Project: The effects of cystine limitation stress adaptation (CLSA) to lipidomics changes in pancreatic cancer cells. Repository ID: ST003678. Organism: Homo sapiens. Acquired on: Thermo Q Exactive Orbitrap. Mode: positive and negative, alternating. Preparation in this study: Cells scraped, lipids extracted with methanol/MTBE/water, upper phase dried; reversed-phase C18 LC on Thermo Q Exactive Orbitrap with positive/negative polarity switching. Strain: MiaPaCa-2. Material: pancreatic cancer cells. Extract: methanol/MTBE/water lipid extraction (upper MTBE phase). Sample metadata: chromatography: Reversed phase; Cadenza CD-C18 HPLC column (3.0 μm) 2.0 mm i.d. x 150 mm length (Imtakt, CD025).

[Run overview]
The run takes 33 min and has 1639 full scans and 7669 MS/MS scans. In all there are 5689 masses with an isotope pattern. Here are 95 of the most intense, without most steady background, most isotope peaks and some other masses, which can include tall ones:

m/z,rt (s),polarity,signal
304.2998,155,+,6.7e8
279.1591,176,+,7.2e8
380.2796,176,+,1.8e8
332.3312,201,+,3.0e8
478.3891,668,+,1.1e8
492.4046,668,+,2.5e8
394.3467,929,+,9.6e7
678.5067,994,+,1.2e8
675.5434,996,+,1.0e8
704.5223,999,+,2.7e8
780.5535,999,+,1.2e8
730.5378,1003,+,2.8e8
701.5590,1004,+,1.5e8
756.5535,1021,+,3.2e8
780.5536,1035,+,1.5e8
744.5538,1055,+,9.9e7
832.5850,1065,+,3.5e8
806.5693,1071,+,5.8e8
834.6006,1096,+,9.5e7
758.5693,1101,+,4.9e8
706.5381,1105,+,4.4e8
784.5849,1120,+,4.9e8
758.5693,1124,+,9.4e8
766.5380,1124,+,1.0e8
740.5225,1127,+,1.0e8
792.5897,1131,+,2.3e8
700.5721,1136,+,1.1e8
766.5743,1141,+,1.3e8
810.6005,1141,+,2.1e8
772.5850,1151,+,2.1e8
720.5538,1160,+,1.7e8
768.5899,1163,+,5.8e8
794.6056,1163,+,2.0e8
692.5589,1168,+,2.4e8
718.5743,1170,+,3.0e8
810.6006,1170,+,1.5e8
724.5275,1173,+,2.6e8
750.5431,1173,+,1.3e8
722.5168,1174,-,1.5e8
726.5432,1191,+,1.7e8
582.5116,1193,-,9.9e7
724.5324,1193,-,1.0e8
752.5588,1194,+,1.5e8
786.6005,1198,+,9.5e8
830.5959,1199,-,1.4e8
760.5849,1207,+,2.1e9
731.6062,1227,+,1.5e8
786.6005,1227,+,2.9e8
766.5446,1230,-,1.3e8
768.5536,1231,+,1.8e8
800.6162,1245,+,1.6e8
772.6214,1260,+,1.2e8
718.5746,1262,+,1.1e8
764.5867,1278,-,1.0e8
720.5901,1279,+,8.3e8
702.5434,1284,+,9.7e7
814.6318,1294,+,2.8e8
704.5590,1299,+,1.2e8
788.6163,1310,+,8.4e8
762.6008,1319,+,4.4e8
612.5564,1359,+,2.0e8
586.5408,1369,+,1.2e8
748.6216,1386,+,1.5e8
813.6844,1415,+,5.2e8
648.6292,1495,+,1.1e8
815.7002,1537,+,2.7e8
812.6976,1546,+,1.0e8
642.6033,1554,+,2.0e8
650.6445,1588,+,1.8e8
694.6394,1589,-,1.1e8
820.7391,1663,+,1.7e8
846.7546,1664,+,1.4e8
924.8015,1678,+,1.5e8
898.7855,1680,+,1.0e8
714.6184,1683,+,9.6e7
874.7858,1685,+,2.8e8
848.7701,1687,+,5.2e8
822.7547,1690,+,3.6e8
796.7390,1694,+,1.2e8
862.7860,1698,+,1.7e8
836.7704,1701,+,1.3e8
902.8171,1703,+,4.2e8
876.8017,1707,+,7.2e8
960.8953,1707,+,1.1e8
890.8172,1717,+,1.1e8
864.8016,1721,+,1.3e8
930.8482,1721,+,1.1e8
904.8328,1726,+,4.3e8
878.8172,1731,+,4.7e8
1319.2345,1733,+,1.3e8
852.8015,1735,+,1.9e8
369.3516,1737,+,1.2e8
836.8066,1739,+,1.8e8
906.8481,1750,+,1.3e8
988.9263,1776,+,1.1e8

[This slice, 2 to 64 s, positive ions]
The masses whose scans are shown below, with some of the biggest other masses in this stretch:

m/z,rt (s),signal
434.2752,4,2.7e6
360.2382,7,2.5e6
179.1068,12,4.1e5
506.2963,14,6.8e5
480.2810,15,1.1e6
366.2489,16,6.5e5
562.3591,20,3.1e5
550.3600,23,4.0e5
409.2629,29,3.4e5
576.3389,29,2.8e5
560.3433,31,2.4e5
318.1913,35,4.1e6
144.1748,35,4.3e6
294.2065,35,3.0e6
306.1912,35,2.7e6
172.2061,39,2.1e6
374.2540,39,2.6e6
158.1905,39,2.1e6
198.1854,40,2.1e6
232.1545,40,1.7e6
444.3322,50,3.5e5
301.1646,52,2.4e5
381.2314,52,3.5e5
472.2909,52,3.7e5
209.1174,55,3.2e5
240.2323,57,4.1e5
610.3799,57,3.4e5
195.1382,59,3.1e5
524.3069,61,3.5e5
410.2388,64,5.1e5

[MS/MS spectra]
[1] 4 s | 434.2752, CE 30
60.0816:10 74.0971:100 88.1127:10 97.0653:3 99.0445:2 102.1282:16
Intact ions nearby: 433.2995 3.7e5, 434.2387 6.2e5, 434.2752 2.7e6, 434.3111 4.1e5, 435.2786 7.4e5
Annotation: Candidate ion formulas, none certain: C21H40NO8+, score 0.90. Small ions: 102.1282 C6H16N+, 88.1127 C5H14N+, 74.0971 C4H12N+, 60.0816 C3H10N+.

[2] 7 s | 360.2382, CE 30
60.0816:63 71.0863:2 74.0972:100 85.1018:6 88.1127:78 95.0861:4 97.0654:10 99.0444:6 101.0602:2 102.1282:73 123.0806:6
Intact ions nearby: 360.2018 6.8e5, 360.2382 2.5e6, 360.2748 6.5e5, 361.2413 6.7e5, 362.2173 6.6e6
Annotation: Best ion formula, uncertain: C18H34NO6+. This spectrum alone may not be enough to confirm it.
Ranked candidates for C18H33NO6 [M+H]+:
0.21 COC(=O)CCC(=O)OC1CC(C)(C)N(OCC(C)(C)O)C(C)(C)C1
0.07 CC(C)(O)CON1C(C)(C)CC(OC(=O)CCCC(=O)O)CC1(C)C
0.72 none of these
Annotated peaks:
60.0816 C3H10N+
74.0972 C4H12N+
85.1018 C6H13+
88.1127 C5H14N+
95.0861 C7H11+
97.0654 C6H9O+
99.0444 C5H7O2+
102.1282 C6H16N+
123.0806 C8H11O+

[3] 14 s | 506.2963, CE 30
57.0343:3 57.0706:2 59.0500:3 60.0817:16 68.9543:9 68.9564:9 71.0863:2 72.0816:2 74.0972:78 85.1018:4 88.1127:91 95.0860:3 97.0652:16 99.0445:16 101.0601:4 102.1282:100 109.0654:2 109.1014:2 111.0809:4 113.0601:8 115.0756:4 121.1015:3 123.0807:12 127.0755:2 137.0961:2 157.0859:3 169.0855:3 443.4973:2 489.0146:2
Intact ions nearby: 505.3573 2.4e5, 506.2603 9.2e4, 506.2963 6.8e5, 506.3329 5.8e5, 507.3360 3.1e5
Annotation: Candidate ion formulas, none certain: C24H44NO10+, score 0.76. If C24H44NO10+: peaks explained: 123.0807 C8H11O+, 113.0601 C6H9O2+, 99.0445 C5H7O2+, 97.0652 C6H9O+, 85.1018 C6H13+.

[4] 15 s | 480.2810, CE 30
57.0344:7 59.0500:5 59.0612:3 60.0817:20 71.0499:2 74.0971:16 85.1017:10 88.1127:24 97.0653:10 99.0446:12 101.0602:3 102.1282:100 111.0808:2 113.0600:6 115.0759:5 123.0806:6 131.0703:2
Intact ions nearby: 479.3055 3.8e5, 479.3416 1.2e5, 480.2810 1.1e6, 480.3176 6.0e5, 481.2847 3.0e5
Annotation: Candidate ion formulas, none certain: C22H42NO10+, score 0.85. If C22H42NO10+: assigned product ions: 123.0806 C8H11O+, 115.0759 C6H11O2+, 113.0600 C6H9O2+, 99.0446 C5H7O2+, 97.0653 C6H9O+, 85.1017 C6H13+, 59.0500 C3H7O+, 57.0344 C3H5O+.

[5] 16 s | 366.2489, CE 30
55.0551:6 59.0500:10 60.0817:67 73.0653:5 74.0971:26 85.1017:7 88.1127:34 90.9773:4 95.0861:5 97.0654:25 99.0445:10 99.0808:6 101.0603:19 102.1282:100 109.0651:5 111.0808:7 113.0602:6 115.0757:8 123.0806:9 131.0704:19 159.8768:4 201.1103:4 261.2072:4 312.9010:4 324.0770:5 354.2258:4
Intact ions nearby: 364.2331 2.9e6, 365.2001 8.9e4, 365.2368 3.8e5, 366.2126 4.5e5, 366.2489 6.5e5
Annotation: Best ion formula, uncertain: C17H36NO7+.
Annotated peaks:
55.0551 C4H7+
59.0500 C3H7O+
73.0653 C4H9O+
85.1017 C6H13+
95.0861 C7H11+
97.0654 C6H9O+
99.0445 C5H7O2+
99.0808 C6H11O+
101.0603 C5H9O2+
109.0651 C7H9O+
111.0808 C7H11O+
113.0602 C6H9O2+
115.0757 C6H11O2+
123.0806 C8H11O+
131.0704 C6H11O3+
261.2072 C14H29O4+ (C3H7NO3 lost)

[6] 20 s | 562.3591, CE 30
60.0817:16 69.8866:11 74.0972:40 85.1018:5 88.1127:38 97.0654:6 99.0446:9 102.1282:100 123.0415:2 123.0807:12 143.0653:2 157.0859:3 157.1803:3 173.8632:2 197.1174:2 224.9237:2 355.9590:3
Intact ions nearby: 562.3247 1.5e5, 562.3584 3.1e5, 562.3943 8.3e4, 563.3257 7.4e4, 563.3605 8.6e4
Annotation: Candidate ion formulas, none certain: C28H52NO10+, score 0.83. If C28H52NO10+: fragment formulas: 123.0807 C8H11O+, 99.0446 C5H7O2+, 97.0654 C6H9O+, 85.1018 C6H13+.

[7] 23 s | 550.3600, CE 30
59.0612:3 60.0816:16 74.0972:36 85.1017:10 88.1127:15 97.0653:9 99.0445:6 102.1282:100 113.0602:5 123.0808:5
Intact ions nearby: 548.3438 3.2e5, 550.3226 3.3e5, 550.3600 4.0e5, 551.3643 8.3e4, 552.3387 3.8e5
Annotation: Candidate ion formulas, none certain: C27H52NO10+, score 0.57. If C27H52NO10+: fragment formulas: 123.0808 C8H11O+, 113.0602 C6H9O2+, 99.0445 C5H7O2+, 97.0653 C6H9O+, 85.1017 C6H13+.

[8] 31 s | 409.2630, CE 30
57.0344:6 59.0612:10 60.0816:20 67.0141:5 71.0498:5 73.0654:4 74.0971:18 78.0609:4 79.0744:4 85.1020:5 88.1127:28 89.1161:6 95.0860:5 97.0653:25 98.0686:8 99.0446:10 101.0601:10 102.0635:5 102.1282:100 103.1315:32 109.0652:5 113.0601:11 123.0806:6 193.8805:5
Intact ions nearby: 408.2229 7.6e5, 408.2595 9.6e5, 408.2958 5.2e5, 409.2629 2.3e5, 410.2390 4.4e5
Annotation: Best ion formula, uncertain: C19H38NO8+. The selected precursor is its M+1 isotope peak. The spectrum may be mixed.

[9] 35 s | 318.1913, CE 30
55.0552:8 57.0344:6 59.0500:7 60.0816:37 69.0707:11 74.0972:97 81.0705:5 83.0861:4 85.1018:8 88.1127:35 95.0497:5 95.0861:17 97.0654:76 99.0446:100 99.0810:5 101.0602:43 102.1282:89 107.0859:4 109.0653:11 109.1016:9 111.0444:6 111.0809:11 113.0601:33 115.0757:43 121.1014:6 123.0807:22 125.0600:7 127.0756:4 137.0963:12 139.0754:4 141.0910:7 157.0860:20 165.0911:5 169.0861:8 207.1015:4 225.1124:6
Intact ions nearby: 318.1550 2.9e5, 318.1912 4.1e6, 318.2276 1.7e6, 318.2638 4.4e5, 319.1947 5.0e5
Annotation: The ion is C15H28NO6+.
Annotated peaks:
55.0552 C4H7+
57.0344 C3H5O+
59.0500 C3H7O+
69.0707 C5H9+
81.0705 C6H9+
83.0861 C6H11+
85.1018 C6H13+
95.0497 C6H7O+
95.0861 C7H11+
97.0654 C6H9O+
99.0446 C5H7O2+
99.0810 C6H11O+
101.0602 C5H9O2+
107.0859 C8H11+
109.0653 C7H9O+
109.1016 C8H13+
111.0444 C6H7O2+
111.0809 C7H11O+
113.0601 C6H9O2+
115.0757 C6H11O2+
121.1014 C9H13+ (C6H15NO6 lost)
123.0807 C8H11O+ (C7H17NO5 lost)
125.0600 C7H9O2+ (C8H19NO4 lost)
127.0756 C7H11O2+ (C8H17NO4 lost)
137.0963 C9H13O+ (C6H15NO5 lost)
139.0754 C8H11O2+ (C7H17NO4 lost)
141.0910 C8H13O2+ (C7H15NO4 lost)
157.0860 C8H13O3+ (C7H15NO3 lost)
165.0911 C10H13O2+
169.0861 C9H13O3+ (C6H15NO3 lost)
207.1015 C12H15O3+
225.1124 C12H17O4+

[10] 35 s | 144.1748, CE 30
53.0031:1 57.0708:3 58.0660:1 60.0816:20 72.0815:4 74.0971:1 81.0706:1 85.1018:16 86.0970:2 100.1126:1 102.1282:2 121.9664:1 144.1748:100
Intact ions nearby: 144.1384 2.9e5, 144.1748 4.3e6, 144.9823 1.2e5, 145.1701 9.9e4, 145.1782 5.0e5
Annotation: The ion is C9H22N+. Likely class: Organonitrogen compounds.
Annotated peaks:
57.0708 C4H9+ (C5H13N lost)
60.0816 C3H10N+ (C6H12 lost)
72.0815 C4H10N+ (C5H12 lost)
85.1018 C6H13+ (C3H9N lost)
86.0970 C5H12N+ (C4H10 lost)
102.1282 C6H16N+ (C3H6 lost)
144.1748 precursor

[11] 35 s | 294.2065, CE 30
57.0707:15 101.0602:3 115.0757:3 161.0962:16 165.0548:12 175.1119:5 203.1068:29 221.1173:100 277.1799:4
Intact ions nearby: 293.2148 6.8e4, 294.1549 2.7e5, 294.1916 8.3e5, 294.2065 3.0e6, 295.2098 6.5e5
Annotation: The ion is C17H28NO3+. Likely class: Benzene and substituted derivatives.
Annotated peaks:
57.0707 C4H9+
161.0962 C11H13O+ (C6H15NO2 lost)
165.0548 C9H9O3+ (C8H19N lost)
175.1119 C12H15O+ (C5H13NO2 lost)
221.1173 C13H17O3+ (C4H11N lost)
277.1799 C17H25O3+ (NH3 lost)

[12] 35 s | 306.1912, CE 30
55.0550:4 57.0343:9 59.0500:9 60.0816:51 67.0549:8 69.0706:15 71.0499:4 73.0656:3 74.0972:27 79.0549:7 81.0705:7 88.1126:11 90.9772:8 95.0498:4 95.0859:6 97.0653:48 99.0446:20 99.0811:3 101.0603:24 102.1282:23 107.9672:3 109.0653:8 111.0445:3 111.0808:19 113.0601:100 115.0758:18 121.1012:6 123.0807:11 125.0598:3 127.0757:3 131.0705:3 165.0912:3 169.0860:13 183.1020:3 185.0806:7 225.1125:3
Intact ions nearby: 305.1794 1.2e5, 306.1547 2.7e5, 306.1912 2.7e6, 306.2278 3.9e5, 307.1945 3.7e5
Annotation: The ion is C14H28NO6+.
Annotated peaks:
57.0343 C3H5O+
59.0500 C3H7O+
67.0549 C5H7+
69.0706 C5H9+
71.0499 C4H7O+
79.0549 C6H7+
81.0705 C6H9+
95.0859 C7H11+
97.0653 C6H9O+
99.0446 C5H7O2+
101.0603 C5H9O2+
109.0653 C7H9O+
111.0808 C7H11O+ (C7H17NO5 lost)
113.0601 C6H9O2+ (C8H19NO4 lost)
115.0758 C6H11O2+ (C8H17NO4 lost)
121.1012 C9H13+
123.0807 C8H11O+

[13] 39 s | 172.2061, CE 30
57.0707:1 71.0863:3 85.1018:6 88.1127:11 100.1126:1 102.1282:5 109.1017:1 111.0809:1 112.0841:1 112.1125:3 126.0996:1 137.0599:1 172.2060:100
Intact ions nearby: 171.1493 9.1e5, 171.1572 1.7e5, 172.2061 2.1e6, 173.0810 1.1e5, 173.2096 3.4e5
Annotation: Ion C11H26N+, likely [M+H]+ of C11H25N; structure open. Likely class: Organonitrogen compounds.
Ranked candidates for C11H25N [M+H]+:
0.16 3-methyl-N-pentan-2-ylpentan-2-amine, CCCC(C)NC(C)C(C)CC
0.84 none of these
Annotated peaks:
57.0707 C4H9+ (C7H17N lost)
71.0863 C5H11+ (C6H15N lost)
85.1018 C6H13+ (C5H13N lost)
88.1127 C5H14N+ (C6H12 lost)
100.1126 C6H14N+ (C5H12 lost)
102.1282 C6H16N+ (C5H10 lost)
172.2060 precursor

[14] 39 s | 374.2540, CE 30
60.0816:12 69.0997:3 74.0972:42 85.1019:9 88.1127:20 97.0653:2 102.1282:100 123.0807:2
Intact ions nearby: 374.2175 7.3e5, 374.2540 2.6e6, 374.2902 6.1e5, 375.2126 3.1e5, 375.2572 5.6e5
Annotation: Best ion formula, uncertain: C19H36NO6+.
Annotated peaks:
60.0816 C3H10N+
74.0972 C4H12N+
85.1019 C6H13+
88.1127 C5H14N+
102.1282 C6H16N+

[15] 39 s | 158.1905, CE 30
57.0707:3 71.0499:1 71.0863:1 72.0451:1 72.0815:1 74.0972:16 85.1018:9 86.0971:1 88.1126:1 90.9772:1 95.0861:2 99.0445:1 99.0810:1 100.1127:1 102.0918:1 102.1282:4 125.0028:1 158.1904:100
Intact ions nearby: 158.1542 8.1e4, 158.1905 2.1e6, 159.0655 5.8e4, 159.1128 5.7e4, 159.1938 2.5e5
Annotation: Ion C10H24N+, likely [M+H]+ of C10H23N; structure open. Likely class: Organonitrogen compounds.
Ranked candidates for C10H23N [M+H]+:
0.09 N-butyl-3-methylpentan-2-amine, CCCCNC(C)C(C)CC
0.08 N-butan-2-yl-3-methylpentan-2-amine, CCC(C)NC(C)C(C)CC
0.83 none of these
Annotated peaks:
57.0707 C4H9+ (C6H15N lost)
71.0863 C5H11+ (C5H13N lost)
72.0815 C4H10N+ (C6H14 lost)
74.0972 C4H12N+ (C6H12 lost)
85.1018 C6H13+ (C4H11N lost)
86.0971 C5H12N+ (C5H12 lost)
100.1127 C6H14N+ (C4H10 lost)
102.1282 C6H16N+ (C4H8 lost)
158.1904 precursor

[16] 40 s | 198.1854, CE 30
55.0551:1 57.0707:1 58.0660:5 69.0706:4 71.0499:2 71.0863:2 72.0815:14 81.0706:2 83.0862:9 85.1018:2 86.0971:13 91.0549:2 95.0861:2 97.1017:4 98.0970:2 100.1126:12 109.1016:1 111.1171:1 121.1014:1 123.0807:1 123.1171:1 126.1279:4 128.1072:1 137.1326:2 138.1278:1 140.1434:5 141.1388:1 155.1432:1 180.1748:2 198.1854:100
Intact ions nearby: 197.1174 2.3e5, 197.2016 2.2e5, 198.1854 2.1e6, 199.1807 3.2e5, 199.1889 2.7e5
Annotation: The ion is C12H24NO+.
Annotated peaks:
55.0551 C4H7+ (C8H17NO lost)
57.0707 C4H9+ (C8H15NO lost)
58.0660 C3H8N+ (C9H16O lost)
69.0706 C5H9+ (C7H15NO lost)
71.0499 C4H7O+ (C8H17N lost)
71.0863 C5H11+ (C7H13NO lost)
72.0815 C4H10N+ (C8H14O lost)
81.0706 C6H9+ (C6H15NO lost)
83.0862 C6H11+ (C6H13NO lost)
85.1018 C6H13+ (C6H11NO lost)
86.0971 C5H12N+ (C7H12O lost)
91.0549 C7H7+
95.0861 C7H11+ (C5H13NO lost)
97.1017 C7H13+ (C5H11NO lost)
98.0970 C6H12N+ (C6H12O lost)
100.1126 C6H14N+ (C6H10O lost)
109.1016 C8H13+ (C4H11NO lost)
111.1171 C8H15+ (C4H9NO lost)
121.1014 C9H13+
123.1171 C9H15+ (C3H9NO lost)
126.1279 C8H16N+ (C4H8O lost)
128.1072 C7H14NO+ (C5H10 lost)
137.1326 C10H17+ (C2H7NO lost)
138.1278 C9H16N+ (C3H8O lost)
140.1434 C9H18N+ (C3H6O lost)
155.1432 C10H19O+ (C2H5N lost)
180.1748 C12H22N+ (H2O lost)
198.1854 precursor

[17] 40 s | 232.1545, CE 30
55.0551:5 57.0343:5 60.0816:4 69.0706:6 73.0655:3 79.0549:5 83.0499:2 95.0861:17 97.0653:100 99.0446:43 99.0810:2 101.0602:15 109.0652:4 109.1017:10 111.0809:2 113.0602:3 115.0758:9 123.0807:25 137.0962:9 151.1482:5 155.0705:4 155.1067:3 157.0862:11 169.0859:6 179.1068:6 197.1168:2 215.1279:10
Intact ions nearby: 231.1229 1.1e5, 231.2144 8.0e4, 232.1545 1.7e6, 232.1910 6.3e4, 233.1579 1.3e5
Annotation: The ion is C11H22NO4+.
Annotated peaks:
55.0551 C4H7+ (C7H15NO4 lost)
57.0343 C3H5O+ (C8H17NO3 lost)
69.0706 C5H9+ (C6H13NO4 lost)
79.0549 C6H7+
95.0861 C7H11+ (C4H11NO4 lost)
97.0653 C6H9O+ (C5H13NO3 lost)
99.0446 C5H7O2+ (C6H15NO2 lost)
101.0602 C5H9O2+ (C6H13NO2 lost)
109.0652 C7H9O+
109.1017 C8H13+ (C3H9NO4 lost)
115.0758 C6H11O2+ (C5H11NO2 lost)
123.0807 C8H11O+
137.0962 C9H13O+
157.0862 C8H13O3+ (C3H9NO lost)
169.0859 C9H13O3+
179.1068 C11H15O2+ (2 H2O + NH3 lost)
215.1279 C11H19O4+ (NH3 lost)

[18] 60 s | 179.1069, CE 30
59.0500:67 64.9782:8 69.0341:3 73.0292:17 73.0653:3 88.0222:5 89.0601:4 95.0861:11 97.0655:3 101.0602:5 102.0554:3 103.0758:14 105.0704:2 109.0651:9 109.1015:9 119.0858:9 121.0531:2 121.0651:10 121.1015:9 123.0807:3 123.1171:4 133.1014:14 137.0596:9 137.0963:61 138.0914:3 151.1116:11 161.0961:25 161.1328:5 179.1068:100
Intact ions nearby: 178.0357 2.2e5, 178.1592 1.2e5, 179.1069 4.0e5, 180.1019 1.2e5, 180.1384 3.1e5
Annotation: The ion is C11H15O2+.
Annotated peaks:
59.0500 C3H7O+ (C8H8O lost)
73.0292 C3H5O2+ (C8H10 lost)
73.0653 C4H9O+ (C7H6O lost)
95.0861 C7H11+ (C4H4O2 lost)
97.0655 C6H9O+ (C5H6O lost)
101.0602 C5H9O2+ (C6H6 lost)
103.0758 C5H11O2+ (C6H4 lost)
109.0651 C7H9O+ (C4H6O lost)
109.1015 C8H13+ (C3H2O2 lost)
119.0858 C9H11+ (C2H4O2 lost)
121.0651 C8H9O+ (C3H6O lost)
121.1015 C9H13+ (C2H2O2 lost)
123.0807 C8H11O+ (C3H4O lost)
123.1171 C9H15+ (C2O2 lost)
133.1014 C10H13+ (CH2O2 lost)
137.0596 C8H9O2+ (C3H6 lost)
137.0963 C9H13O+ (C2H2O lost)
151.1116 C10H15O+ (CO lost)
161.0961 C11H13O+ (H2O lost)
179.1068 precursor

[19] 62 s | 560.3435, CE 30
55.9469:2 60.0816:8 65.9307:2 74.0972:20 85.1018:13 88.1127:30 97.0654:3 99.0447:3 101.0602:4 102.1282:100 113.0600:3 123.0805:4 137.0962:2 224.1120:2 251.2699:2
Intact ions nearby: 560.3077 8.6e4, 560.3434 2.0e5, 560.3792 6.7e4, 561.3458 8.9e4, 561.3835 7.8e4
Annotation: Small ions: 102.1282 C6H16N+, 88.1127 C5H14N+, 85.1018 C6H13+, 74.0972 C4H12N+, 60.0816 C3H10N+.

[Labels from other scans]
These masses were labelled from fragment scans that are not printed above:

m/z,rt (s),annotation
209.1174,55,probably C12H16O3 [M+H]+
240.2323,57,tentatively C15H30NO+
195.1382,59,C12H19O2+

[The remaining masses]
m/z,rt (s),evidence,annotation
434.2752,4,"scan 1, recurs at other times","no label (perhaps background, or a peak's tail)"
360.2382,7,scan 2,tentatively C18H34NO6+
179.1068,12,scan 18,C11H15O2+
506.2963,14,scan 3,no label
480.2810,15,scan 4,no label
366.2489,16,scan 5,tentatively C17H36NO7+
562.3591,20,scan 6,no label
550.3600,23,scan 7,no label
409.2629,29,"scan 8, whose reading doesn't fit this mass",no label
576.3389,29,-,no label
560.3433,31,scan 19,no label
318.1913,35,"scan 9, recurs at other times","C15H28NO6+ (perhaps background, or a peak's tail)"
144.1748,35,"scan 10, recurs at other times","C9H22N+ (perhaps background, or a peak's tail)"
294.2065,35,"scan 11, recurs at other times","C17H28NO3+ (perhaps background, or a peak's tail)"
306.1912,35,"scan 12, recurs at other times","C14H28NO6+ (perhaps background, or a peak's tail)"
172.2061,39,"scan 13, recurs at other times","probably C11H25N [M+H]+ (perhaps background, or a peak's tail)"
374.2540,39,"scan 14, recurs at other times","tentatively C19H36NO6+ (perhaps background, or a peak's tail)"
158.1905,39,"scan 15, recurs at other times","probably C10H23N [M+H]+ (perhaps background, or a peak's tail)"
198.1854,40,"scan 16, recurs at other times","C12H24NO+ (perhaps background, or a peak's tail)"
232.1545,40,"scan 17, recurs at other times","C11H22NO4+ (perhaps background, or a peak's tail)"
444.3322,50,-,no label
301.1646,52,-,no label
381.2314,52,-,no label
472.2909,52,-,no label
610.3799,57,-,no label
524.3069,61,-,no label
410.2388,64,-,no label